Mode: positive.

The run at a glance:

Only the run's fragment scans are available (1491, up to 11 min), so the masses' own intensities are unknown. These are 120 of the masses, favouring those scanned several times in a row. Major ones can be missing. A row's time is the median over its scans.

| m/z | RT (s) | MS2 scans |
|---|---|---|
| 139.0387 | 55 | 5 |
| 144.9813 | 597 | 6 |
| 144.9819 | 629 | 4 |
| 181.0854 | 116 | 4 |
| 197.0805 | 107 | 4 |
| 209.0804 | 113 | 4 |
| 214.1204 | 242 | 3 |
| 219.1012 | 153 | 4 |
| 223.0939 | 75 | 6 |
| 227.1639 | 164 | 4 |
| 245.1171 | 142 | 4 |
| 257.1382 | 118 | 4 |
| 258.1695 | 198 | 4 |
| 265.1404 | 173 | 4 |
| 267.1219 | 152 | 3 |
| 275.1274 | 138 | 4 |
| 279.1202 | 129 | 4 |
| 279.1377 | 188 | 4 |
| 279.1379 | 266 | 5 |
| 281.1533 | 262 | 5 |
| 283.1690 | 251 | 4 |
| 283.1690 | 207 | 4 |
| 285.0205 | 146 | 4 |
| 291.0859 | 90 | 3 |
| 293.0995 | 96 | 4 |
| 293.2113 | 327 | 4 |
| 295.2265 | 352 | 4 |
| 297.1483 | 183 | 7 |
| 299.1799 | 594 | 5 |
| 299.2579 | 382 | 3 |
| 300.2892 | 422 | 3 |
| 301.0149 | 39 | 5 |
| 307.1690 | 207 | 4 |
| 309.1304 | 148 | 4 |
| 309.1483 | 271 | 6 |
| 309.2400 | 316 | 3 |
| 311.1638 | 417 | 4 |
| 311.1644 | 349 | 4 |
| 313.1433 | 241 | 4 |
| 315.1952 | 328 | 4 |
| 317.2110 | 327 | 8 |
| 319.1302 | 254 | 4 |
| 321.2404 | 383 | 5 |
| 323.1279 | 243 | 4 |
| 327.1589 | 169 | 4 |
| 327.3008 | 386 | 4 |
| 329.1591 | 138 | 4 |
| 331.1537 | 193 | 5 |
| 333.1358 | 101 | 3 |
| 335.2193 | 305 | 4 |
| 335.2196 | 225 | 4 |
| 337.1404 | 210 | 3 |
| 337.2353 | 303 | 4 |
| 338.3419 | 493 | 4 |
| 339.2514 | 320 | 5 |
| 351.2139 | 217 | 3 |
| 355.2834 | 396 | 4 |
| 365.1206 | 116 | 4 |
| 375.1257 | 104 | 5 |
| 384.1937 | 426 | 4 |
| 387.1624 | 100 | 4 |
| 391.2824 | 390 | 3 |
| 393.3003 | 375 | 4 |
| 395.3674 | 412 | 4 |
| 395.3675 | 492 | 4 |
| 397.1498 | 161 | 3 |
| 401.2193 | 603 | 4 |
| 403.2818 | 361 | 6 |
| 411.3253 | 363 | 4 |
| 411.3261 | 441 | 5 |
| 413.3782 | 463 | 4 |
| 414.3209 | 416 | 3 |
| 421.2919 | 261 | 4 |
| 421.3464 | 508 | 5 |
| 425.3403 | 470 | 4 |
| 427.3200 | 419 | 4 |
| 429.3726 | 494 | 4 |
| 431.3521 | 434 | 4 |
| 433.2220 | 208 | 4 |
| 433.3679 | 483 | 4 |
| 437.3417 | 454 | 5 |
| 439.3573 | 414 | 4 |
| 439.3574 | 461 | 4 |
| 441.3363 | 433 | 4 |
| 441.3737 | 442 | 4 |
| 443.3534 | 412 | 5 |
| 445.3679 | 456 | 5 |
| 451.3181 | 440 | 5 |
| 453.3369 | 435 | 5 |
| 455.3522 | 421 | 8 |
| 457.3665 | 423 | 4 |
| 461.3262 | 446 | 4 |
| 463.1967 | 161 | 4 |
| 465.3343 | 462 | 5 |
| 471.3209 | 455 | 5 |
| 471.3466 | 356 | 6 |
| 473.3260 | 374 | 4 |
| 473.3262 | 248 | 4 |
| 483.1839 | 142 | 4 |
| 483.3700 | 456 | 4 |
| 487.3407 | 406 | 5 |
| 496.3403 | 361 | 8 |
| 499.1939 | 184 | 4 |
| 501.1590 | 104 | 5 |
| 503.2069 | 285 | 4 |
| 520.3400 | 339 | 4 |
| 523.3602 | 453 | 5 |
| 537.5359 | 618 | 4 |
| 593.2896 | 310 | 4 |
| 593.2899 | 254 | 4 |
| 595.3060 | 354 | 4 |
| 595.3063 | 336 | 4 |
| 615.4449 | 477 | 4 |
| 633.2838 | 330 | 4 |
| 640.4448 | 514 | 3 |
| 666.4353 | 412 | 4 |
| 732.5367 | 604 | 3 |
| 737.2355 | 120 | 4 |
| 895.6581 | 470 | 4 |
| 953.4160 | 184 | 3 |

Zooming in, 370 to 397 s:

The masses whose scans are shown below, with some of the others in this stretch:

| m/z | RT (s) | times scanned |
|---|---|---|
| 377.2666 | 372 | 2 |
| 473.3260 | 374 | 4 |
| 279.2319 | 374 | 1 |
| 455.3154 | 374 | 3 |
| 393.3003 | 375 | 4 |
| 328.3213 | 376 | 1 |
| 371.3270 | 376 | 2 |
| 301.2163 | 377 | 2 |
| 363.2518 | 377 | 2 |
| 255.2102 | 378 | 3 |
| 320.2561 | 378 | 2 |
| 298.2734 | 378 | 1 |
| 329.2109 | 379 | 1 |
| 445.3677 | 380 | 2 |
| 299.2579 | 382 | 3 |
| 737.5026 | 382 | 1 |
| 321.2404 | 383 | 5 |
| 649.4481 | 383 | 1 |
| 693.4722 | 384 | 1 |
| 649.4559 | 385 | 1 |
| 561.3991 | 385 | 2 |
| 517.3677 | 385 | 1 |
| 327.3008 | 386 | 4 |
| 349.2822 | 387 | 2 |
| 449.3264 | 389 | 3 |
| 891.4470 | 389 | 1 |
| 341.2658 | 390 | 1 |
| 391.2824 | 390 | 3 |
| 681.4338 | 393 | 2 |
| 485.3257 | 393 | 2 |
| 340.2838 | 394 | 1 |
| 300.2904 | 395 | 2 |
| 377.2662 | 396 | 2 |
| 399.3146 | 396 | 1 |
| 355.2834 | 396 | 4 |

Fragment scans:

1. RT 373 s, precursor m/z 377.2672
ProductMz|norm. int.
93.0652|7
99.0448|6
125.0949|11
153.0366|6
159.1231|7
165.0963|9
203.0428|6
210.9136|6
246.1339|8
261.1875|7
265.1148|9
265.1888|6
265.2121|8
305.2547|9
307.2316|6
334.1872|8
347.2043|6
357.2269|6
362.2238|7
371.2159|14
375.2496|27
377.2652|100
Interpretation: By mass alone: 159.1231 C6H15N4O+. No confident formula. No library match.

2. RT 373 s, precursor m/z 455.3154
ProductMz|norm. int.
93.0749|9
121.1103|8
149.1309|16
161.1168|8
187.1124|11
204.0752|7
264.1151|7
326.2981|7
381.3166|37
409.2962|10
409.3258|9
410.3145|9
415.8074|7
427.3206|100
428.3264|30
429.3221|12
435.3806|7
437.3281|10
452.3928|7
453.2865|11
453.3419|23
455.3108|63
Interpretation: Precursor loses CO to 427.3206. By mass alone: 161.1168 C8H17O3+. No confident formula. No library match.

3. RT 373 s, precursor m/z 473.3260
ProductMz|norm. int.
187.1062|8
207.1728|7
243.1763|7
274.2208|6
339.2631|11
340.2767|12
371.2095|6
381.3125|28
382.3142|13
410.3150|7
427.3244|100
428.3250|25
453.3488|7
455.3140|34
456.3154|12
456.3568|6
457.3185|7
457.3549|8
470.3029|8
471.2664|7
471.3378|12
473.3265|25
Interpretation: Composition C29H45O5+; not identified further.

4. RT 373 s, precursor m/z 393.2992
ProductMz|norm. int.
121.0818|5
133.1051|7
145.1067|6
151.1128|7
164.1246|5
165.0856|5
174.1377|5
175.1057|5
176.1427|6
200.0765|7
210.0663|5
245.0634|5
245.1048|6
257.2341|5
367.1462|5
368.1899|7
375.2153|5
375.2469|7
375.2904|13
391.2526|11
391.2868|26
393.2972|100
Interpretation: Ion formula probably C24H41O4+.

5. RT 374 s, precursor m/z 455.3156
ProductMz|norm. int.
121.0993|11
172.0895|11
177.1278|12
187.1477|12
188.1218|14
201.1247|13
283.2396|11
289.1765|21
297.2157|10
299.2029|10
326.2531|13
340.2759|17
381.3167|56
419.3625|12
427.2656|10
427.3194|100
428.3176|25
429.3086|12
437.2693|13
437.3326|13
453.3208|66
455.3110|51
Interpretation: Precursor loses CO to 427.3194. No confident formula. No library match.

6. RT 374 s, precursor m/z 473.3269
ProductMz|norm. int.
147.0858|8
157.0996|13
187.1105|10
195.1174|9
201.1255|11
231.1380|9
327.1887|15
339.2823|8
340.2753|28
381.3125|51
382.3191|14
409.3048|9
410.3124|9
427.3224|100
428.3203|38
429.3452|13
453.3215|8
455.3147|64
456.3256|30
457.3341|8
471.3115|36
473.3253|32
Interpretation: Ion formula probably C29H45O5+.

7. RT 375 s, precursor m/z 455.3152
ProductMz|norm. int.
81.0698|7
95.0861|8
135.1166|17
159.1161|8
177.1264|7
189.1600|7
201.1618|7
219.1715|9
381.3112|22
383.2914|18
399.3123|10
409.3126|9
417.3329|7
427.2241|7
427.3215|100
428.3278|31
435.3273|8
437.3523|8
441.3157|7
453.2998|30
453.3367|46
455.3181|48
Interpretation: Ion formula probably C29H43O4+.

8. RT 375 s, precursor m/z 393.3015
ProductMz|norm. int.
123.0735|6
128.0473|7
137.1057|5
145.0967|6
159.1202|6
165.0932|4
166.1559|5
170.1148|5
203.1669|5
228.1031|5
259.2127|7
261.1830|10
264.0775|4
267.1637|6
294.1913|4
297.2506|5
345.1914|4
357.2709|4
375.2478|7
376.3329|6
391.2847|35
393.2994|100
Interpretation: Ion formula probably C24H41O4+. This scan alone may not settle the call.

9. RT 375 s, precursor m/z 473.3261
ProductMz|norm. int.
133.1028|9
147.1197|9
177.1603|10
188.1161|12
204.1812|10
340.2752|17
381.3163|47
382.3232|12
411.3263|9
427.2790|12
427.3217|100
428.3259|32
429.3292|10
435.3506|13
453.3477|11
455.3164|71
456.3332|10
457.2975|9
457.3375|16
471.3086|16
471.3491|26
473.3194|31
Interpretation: Composition C29H45O5+; not identified further.
Assigned peaks:
  340.2752 C24H36O+•
  381.3163 C27H41O+ (loss of C2H4O4)
  382.3232 C27H42O+•
  411.3263 C28H43O2+ (loss of CH2O3)
  427.3217 C28H43O3+ (loss of CH2O2)
  455.3164 C29H43O4+ (loss of H2O)

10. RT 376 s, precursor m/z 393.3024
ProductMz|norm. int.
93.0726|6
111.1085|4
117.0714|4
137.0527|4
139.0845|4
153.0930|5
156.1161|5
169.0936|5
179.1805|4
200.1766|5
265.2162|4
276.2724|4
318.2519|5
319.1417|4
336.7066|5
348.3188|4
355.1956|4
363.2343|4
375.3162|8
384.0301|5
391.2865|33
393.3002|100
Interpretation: No confident formula. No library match.

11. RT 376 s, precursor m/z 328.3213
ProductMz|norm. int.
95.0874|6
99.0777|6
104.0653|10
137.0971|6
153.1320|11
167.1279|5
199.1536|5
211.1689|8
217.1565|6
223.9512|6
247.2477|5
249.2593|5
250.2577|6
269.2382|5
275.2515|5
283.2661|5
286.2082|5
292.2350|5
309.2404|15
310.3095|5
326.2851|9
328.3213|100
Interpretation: Ion formula probably C20H42NO2+.

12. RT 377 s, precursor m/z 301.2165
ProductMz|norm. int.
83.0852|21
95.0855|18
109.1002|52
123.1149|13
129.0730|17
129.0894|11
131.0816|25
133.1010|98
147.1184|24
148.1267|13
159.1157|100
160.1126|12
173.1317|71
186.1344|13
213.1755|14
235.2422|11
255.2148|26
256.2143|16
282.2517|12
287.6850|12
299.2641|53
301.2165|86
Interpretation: Composition C20H29O2+; not identified further.
Assigned peaks:
  83.0852 C6H11+
  95.0855 C7H11+
  109.1002 C8H13+
  133.1010 C10H13+
  159.1157 C12H15+
  173.1317 C13H17+
  301.2165 precursor

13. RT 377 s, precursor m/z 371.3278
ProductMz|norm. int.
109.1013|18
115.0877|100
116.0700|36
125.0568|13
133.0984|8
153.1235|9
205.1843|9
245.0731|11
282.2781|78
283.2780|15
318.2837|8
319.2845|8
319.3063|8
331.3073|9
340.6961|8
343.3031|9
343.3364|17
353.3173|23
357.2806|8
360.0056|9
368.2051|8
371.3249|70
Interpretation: Ion formula probably C21H43N2O3+. This scan alone may not settle the call.

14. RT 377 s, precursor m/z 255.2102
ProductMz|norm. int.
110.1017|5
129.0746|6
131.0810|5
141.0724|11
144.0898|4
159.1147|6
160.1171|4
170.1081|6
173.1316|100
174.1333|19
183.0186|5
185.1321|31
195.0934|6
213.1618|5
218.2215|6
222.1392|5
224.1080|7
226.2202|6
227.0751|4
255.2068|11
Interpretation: Composition C19H27+; not identified further. May be an in-source fragment.
Assigned peaks:
  173.1316 C13H17+ (loss of C6H10)
  185.1321 C14H17+ (loss of C5H10)

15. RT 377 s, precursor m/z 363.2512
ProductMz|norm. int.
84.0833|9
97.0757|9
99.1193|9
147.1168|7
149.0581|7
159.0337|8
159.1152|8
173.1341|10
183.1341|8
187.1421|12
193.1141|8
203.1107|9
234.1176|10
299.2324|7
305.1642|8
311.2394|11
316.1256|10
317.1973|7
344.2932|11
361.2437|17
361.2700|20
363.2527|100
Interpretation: Ion formula probably C22H35O4+. This scan alone may not settle the call.

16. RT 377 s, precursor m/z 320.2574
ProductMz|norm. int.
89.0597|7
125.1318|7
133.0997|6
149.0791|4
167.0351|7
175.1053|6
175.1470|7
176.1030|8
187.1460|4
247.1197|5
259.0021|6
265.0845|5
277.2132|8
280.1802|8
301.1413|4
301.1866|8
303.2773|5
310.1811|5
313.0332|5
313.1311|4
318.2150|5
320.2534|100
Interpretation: Ion formula probably C20H34NO2+. This scan alone may not settle the call.

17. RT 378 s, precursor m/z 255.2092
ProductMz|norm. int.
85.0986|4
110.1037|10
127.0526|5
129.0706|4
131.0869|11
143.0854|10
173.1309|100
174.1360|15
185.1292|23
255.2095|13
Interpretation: Ion formula probably C19H27+. This scan alone may not settle the call.

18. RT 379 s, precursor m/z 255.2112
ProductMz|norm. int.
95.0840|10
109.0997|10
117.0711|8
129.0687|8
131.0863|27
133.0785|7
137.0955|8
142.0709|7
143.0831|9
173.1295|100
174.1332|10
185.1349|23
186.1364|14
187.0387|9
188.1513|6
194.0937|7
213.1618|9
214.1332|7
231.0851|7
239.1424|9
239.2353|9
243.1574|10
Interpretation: Ion formula probably C19H27+. This scan alone may not settle the call. Some main peaks are unassigned, so the spectrum may be mixed.

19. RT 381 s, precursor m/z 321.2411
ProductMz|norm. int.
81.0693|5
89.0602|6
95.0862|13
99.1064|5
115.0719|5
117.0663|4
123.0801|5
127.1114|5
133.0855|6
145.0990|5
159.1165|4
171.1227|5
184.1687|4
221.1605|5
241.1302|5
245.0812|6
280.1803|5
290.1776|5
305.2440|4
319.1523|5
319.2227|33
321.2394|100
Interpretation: By mass alone: 159.1165 C12H15+, 127.1114 C8H15O+, 123.0801 C8H11O+, 89.0602 C4H9O2+, 81.0693 C6H9+. Commonly read as 89.0602 (polyethylene glycol unit), though other structures fit. No confident formula. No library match.

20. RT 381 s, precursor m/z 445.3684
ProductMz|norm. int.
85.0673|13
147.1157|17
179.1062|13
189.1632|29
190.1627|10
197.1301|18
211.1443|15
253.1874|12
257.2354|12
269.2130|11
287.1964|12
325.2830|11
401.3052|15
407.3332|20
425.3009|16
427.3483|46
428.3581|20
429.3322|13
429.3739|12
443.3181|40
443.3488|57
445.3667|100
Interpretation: Ion formula probably C29H49O3+.

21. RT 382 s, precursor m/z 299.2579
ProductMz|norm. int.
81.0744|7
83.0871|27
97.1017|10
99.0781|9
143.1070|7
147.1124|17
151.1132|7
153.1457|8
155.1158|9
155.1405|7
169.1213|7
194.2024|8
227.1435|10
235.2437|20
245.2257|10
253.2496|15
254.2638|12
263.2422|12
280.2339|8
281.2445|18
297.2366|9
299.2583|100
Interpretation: Composition C18H35O3+; not identified further.

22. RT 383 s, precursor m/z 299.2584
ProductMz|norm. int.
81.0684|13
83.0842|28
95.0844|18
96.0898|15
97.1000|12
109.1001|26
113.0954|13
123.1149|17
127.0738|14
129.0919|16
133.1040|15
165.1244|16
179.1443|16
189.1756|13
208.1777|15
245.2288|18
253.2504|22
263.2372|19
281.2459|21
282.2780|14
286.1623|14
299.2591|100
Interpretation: Composition C18H35O3+; not identified further.

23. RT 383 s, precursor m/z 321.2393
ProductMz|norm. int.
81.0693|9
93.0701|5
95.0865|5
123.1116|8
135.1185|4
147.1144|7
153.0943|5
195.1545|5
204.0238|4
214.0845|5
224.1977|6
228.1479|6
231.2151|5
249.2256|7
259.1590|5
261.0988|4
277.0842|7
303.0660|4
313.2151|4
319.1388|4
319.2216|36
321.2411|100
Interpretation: Composition C18H34NaO3+; not identified further. Another ion of the same compound would help confirm this.

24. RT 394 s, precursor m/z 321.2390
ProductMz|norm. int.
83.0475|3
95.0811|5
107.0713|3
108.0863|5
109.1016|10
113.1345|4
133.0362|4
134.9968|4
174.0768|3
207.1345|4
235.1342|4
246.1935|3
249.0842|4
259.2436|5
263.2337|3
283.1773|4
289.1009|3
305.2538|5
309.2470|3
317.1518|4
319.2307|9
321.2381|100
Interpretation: Ion formula probably C18H34NaO3+. Another ion of the same compound would help confirm this.

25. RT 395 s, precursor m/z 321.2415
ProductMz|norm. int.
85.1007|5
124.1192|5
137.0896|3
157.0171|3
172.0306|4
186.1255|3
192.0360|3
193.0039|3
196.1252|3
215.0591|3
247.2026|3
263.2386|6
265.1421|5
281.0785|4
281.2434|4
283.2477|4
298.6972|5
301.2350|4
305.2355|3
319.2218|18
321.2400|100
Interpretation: Precursor loses HF to 301.2350. By mass alone: 85.1007 C6H13+. No confident formula. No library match.

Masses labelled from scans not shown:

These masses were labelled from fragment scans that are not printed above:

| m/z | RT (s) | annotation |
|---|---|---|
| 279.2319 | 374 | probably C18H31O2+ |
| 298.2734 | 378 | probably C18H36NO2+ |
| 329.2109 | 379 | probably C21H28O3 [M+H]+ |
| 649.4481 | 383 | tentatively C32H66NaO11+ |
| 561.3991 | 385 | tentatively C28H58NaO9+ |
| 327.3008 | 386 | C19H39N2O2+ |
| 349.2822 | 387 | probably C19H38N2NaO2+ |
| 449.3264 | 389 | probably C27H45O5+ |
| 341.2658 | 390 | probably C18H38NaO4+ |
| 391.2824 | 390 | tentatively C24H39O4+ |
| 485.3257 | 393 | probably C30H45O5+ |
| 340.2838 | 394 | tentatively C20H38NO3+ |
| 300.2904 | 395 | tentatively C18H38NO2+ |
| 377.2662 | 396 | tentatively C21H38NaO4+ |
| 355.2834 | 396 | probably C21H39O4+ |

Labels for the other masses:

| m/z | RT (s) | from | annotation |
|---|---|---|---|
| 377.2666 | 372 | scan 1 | no label |
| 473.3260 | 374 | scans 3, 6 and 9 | probably C29H45O5+ |
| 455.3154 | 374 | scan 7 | tentatively C29H43O4+ |
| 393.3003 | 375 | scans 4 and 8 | tentatively C24H41O4+ |
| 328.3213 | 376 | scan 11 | tentatively C20H42NO2+ |
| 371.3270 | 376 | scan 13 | tentatively C21H43N2O3+ |
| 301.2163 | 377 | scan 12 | C20H29O2+ |
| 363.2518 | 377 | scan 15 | tentatively C22H35O4+ |
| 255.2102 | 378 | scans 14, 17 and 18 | probably C19H27+ |
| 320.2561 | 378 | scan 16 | tentatively C20H34NO2+ |
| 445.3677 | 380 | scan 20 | tentatively C29H49O3+ |
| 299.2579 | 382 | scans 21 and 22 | probably C18H35O3+ |
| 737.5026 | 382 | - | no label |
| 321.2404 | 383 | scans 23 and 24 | probably C18H34NaO3+ |
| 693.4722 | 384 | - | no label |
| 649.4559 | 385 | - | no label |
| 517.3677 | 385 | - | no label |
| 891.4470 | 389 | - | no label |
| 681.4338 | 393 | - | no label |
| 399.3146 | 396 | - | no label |